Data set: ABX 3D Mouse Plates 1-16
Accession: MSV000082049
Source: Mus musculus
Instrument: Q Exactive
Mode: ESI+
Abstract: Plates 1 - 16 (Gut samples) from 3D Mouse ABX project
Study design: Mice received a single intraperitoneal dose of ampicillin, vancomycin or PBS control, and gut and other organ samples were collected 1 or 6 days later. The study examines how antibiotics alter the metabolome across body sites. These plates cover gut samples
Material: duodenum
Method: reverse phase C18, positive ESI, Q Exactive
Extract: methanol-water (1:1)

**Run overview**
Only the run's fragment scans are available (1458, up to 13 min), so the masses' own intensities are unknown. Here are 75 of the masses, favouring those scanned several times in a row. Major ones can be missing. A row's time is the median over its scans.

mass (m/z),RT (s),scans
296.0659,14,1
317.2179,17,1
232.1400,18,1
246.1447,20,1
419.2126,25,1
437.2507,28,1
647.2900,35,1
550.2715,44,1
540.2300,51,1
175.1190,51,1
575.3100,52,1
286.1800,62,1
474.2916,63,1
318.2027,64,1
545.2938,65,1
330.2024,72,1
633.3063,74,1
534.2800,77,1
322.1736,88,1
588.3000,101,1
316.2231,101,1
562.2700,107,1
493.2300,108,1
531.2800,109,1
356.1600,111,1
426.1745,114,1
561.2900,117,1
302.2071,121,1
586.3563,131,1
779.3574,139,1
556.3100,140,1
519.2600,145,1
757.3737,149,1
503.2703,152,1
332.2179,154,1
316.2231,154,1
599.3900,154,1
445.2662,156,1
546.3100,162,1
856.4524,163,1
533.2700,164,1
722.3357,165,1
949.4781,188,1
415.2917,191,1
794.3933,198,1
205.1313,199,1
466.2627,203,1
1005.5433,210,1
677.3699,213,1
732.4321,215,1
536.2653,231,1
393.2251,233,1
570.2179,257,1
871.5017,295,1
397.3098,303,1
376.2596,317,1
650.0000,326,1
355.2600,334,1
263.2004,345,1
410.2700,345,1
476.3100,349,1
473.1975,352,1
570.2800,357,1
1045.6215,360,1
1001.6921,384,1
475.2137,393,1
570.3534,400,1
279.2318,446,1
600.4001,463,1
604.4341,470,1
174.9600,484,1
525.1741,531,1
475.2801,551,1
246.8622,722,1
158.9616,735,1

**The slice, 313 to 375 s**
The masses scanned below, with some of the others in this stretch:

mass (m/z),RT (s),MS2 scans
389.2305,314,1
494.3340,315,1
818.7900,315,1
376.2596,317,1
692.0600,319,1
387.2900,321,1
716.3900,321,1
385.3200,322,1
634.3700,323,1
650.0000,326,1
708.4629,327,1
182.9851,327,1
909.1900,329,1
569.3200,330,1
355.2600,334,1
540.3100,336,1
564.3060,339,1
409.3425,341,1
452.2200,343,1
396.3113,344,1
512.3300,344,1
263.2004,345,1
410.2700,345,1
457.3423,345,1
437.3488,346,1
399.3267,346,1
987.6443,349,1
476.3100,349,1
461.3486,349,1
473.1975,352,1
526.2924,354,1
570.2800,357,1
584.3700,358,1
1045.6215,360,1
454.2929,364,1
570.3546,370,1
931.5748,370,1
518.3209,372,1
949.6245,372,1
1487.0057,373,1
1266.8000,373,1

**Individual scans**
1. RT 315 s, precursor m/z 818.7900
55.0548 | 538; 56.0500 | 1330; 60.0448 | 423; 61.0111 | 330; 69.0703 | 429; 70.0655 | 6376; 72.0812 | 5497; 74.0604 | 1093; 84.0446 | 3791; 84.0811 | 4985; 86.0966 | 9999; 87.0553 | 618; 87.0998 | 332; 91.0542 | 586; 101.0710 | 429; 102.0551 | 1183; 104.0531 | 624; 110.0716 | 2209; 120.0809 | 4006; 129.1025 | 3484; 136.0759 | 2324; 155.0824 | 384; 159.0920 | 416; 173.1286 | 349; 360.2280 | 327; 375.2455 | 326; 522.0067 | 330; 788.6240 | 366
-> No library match. No confident formula. Low-mass fragments fit 136.0759 C8H10NO+, 120.0809 C8H10N+, 110.0716 C5H8N3+, 102.0551 C4H8NO2+, 91.0542 C7H7+, 87.0553 C3H7N2O+, 86.0966 C5H12N+, 84.0811 C5H10N+, 84.0446 C4H6NO+, 74.0604 C3H8NO+, 72.0812 C4H10N+, 70.0655 C4H8N+, 56.0500 C3H6N+, 55.0548 C4H7+.

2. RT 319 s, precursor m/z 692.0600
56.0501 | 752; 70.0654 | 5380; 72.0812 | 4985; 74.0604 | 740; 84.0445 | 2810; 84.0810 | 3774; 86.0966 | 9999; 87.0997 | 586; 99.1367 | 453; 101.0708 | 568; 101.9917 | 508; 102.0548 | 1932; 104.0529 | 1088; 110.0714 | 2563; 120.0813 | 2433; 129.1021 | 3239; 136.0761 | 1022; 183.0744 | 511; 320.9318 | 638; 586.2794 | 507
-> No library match. No confident formula. Low-mass fragments fit 136.0761 C8H10NO+, 120.0813 C8H10N+, 110.0714 C5H8N3+, 102.0548 C4H8NO2+, 101.0708 C4H9N2O+, 86.0966 C5H12N+, 84.0810 C5H10N+, 84.0445 C4H6NO+, 74.0604 C3H8NO+, 72.0812 C4H10N+, 70.0654 C4H8N+, 56.0501 C3H6N+.

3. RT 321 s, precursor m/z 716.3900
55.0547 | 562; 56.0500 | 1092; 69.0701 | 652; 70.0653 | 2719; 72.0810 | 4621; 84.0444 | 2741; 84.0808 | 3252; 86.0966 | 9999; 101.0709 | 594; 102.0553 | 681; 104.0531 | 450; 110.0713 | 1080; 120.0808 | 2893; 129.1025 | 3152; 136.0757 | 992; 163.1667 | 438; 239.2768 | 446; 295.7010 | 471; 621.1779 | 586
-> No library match. Tentative formulas, best first: C41H54N3O8+, score 0.09. Low-mass fragments fit 136.0757 C8H10NO+, 120.0808 C8H10N+, 110.0713 C5H8N3+, 102.0553 C4H8NO2+, 101.0709 C4H9N2O+, 86.0966 C5H12N+, 84.0808 C5H10N+, 84.0444 C4H6NO+, 72.0810 C4H10N+, 70.0653 C4H8N+, 69.0701 C5H9+, 56.0500 C3H6N+, 55.0547 C4H7+.

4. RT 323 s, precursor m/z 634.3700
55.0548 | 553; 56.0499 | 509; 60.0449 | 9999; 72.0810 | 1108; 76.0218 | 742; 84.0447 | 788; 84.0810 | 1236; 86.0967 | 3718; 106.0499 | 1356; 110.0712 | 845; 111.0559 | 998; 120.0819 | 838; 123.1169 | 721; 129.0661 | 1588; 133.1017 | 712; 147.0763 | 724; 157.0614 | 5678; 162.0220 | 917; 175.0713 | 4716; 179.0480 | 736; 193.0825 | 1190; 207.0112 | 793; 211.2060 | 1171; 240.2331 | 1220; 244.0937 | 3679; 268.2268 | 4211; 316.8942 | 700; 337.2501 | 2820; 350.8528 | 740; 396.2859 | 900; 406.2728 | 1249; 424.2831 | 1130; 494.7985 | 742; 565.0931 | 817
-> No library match. Tentative formulas, best first: C33H52N3O9+, score 0.22. Low-mass fragments fit 157.0614 C6H9N2O3+, 147.0763 C5H11N2O3+, 133.1017 C10H13+, 129.0661 C5H9N2O2+, 123.1169 C9H15+, 111.0559 C5H7N2O+, 110.0712 C5H8N3+, 106.0499 C3H8NO3+, 86.0967 C5H12N+, 84.0810 C5H10N+, 84.0447 C4H6NO+, 72.0810 C4H10N+, 60.0449 C2H6NO+, 56.0499 C3H6N+, 55.0548 C4H7+.

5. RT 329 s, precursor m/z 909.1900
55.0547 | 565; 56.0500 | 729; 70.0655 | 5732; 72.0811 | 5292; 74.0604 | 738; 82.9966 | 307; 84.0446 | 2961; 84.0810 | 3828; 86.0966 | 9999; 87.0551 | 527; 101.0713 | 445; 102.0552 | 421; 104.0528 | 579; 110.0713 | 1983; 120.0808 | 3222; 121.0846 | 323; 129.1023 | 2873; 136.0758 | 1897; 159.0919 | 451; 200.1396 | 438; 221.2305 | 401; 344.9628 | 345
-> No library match. No confident formula. Low-mass fragments fit 136.0758 C8H10NO+, 120.0808 C8H10N+, 110.0713 C5H8N3+, 87.0551 C3H7N2O+, 86.0966 C5H12N+, 84.0810 C5H10N+, 84.0446 C4H6NO+, 74.0604 C3H8NO+, 72.0811 C4H10N+, 70.0655 C4H8N+, 56.0500 C3H6N+, 55.0547 C4H7+.

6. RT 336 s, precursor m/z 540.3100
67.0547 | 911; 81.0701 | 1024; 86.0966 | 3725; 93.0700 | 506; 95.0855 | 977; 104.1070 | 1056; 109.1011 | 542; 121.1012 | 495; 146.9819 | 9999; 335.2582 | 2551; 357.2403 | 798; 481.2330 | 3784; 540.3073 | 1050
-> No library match. No confident formula. Low-mass fragments fit 109.1011 C8H13+, 104.1070 C5H14NO+, 95.0855 C7H11+, 93.0700 C7H9+, 86.0966 C5H12N+, 81.0701 C6H9+, 67.0547 C5H7+.

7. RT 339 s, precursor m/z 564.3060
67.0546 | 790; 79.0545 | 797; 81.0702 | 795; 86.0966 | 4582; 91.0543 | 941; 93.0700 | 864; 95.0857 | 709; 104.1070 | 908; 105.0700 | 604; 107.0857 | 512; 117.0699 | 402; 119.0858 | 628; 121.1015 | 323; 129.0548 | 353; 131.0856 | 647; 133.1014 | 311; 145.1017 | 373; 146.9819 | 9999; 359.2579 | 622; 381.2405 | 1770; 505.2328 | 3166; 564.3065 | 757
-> Likely the lipid LPC 20:5 (C28H48NO7P, [M+Na]+).
Assigned peaks: 67.0546 = C5H7+; 79.0545 = C6H7+; 81.0702 = C6H9+; 86.0966 = C5H12N+; 91.0543 = C7H7+; 93.0700 = C7H9+; 95.0857 = C7H11+; 104.1070 = C5H14NO+; 105.0700 = C8H9+; 107.0857 = C8H11+; 117.0699 = C9H9+; 119.0858 = C9H11+; 131.0856 = C10H11+; 146.9819 = C2H5NaO4P+; 359.2579 = C23H35O3+; 505.2328 = C25H39NaO7P+ loss of C3H9N; 564.3065 = precursor

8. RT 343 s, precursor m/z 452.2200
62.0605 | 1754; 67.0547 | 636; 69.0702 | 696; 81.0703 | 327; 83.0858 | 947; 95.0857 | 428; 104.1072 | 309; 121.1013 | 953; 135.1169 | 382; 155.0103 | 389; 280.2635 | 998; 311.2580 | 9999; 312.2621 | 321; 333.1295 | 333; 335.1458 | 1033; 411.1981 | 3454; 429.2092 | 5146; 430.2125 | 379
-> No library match. No confident formula. Low-mass fragments fit 121.1013 C9H13+, 83.0858 C6H11+, 69.0702 C5H9+, 67.0547 C5H7+, 62.0605 C2H8NO+.

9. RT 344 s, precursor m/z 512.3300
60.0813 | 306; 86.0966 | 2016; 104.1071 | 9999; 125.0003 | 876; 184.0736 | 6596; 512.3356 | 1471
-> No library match. No confident formula. Low-mass fragments fit 104.1071 C5H14NO+, 86.0966 C5H12N+.

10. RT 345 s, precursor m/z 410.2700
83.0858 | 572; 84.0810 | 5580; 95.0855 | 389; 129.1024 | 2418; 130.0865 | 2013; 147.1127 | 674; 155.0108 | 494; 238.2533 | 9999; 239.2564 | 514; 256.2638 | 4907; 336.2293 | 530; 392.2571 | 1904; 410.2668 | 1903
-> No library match. Tentative formulas, best first: C26H36NO3+, score 0.82. Assuming C26H36NO3+: assigned product ions: 130.0865 C6H12NO2+, 84.0810 C5H10N+, 83.0858 C6H11+.

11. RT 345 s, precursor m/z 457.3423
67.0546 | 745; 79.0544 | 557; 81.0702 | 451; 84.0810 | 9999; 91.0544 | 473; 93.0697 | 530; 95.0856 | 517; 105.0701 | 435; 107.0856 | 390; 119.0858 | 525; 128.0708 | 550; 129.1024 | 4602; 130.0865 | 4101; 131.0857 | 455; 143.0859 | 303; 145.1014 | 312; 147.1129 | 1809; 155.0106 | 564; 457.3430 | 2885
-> Tentatively the lipid FA 22:6 amide of lysine (C28H44N2O3, [M+H]+).
Assigned peaks: 67.0546 = C5H7+; 79.0544 = C6H7+; 81.0702 = C6H9+; 84.0810 = C5H10N+; 91.0544 = C7H7+; 93.0697 = C7H9+; 95.0856 = C7H11+; 105.0701 = C8H9+; 119.0858 = C9H11+; 128.0708 = C6H10NO2+; 130.0865 = C6H12NO2+; 131.0857 = C10H11+; 147.1129 = C6H15N2O2+; 457.3430 = precursor

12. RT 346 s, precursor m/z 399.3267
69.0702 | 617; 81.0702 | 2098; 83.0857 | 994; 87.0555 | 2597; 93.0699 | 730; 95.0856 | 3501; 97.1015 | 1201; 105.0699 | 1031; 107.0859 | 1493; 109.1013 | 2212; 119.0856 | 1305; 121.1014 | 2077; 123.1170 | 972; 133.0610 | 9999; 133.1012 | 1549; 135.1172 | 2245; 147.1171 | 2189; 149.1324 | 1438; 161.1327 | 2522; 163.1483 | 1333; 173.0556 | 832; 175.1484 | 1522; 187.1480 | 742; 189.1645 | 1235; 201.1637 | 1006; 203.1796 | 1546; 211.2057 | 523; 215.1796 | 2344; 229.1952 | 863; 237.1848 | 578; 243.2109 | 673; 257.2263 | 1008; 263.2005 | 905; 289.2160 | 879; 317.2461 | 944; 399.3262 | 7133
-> Ion formula C27H43O2+; adduct and structure open. A better scan would help confirm this.
Assigned peaks: 69.0702 = C5H9+; 81.0702 = C6H9+; 83.0857 = C6H11+; 93.0699 = C7H9+; 95.0856 = C7H11+; 97.1015 = C7H13+; 105.0699 = C8H9+; 107.0859 = C8H11+; 109.1013 = C8H13+; 119.0856 = C9H11+; 121.1014 = C9H13+; 123.1170 = C9H15+; 133.1012 = C10H13+; 135.1172 = C10H15+; 147.1171 = C11H15+; 149.1324 = C11H17+; 161.1327 = C12H17+; 163.1483 = C12H19+; 175.1484 = C13H19+; 187.1480 = C14H19+; 189.1645 = C14H21+; 201.1637 = C15H21+; 203.1796 = C15H23+; 211.2057 = C14H27O+; 215.1796 = C16H23+; 229.1952 = C17H25+; 237.1848 = C15H25O2+; 243.2109 = C18H27+; 257.2263 = C19H29+; 263.2005 = C17H27O2+; 289.2160 = C19H29O2+; 399.3262 = precursor

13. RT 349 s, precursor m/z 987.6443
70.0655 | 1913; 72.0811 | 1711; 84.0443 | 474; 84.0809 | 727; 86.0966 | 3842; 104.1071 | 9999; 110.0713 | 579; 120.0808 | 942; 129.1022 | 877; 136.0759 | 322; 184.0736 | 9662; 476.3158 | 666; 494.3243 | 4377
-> Best ion formula, uncertain: C48H97N2O14P2+.
Assigned peaks: 70.0655 = C4H8N+; 72.0811 = C4H10N+; 84.0443 = C4H6NO+; 84.0809 = C5H10N+; 86.0966 = C5H12N+; 104.1071 = C5H14NO+; 120.0808 = C8H10N+; 184.0736 = C5H15NO4P+; 494.3243 = C24H49NO7P+

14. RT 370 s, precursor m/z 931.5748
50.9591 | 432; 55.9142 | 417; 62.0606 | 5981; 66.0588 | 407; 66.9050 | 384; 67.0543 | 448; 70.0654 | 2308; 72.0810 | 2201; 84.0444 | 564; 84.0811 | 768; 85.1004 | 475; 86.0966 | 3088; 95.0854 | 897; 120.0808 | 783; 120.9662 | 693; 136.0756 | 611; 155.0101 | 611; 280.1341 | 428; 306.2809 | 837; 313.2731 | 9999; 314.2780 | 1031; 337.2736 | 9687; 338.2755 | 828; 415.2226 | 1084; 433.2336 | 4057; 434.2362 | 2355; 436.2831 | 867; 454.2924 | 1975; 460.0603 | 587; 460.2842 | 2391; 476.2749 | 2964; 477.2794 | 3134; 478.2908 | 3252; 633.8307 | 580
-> Best ion formula, uncertain: C44H89N2O14P2+. This ion alone may not settle the call.
Assigned peaks: 62.0606 = C2H8NO+; 67.0543 = C5H7+; 70.0654 = C4H8N+; 72.0810 = C4H10N+; 84.0444 = C4H6NO+; 84.0811 = C5H10N+; 85.1004 = C6H13+; 86.0966 = C5H12N+; 95.0854 = C7H11+; 120.0808 = C8H10N+; 136.0756 = C8H10NO+; 155.0101 = C3H8O5P+; 280.1341 = C18H18NO2+; 306.2809 = C20H36NO+; 313.2731 = C19H37O3+; 337.2736 = C21H37O3+; 433.2336 = C23H33N2O6+; 436.2831 = C21H43NO6P+; 454.2924 = C21H45NO7P+

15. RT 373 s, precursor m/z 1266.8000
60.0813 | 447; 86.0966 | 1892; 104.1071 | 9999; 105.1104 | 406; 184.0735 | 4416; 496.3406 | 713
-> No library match. No confident formula. Low-mass fragments fit 104.1071 C5H14NO+, 86.0966 C5H12N+.

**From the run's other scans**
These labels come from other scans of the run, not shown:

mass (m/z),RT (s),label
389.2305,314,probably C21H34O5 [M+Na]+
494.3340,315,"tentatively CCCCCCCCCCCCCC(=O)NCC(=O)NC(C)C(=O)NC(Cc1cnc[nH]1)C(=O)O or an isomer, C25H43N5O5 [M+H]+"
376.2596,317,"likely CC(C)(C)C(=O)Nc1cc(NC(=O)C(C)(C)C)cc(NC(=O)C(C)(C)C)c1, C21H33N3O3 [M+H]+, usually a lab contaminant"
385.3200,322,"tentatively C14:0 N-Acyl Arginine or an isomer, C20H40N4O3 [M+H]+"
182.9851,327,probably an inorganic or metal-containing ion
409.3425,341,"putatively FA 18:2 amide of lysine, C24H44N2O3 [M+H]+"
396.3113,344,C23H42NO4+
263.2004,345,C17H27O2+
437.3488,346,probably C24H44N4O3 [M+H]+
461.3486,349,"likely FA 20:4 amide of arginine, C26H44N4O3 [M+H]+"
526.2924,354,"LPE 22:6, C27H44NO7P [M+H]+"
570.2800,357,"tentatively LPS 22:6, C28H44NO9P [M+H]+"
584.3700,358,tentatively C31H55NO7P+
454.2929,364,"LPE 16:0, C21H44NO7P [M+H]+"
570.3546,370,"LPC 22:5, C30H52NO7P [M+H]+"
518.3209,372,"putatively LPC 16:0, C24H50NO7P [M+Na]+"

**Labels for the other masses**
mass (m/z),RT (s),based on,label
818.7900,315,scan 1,unlabelled
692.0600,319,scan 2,unlabelled
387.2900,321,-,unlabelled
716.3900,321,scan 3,unlabelled
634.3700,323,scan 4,unlabelled
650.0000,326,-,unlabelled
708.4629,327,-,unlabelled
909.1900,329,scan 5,unlabelled
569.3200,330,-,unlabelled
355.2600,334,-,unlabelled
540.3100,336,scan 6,unlabelled
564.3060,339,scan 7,"likely LPC 20:5, C28H48NO7P [M+Na]+"
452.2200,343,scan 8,unlabelled
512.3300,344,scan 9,unlabelled
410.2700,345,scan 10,unlabelled
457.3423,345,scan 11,"tentatively FA 22:6 amide of lysine, C28H44N2O3 [M+H]+"
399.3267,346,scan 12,probably C27H43O2+
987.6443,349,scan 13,tentatively C48H97N2O14P2+
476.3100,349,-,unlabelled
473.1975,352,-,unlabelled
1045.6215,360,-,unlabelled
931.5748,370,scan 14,tentatively C44H89N2O14P2+
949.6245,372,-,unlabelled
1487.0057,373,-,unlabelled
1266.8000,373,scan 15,unlabelled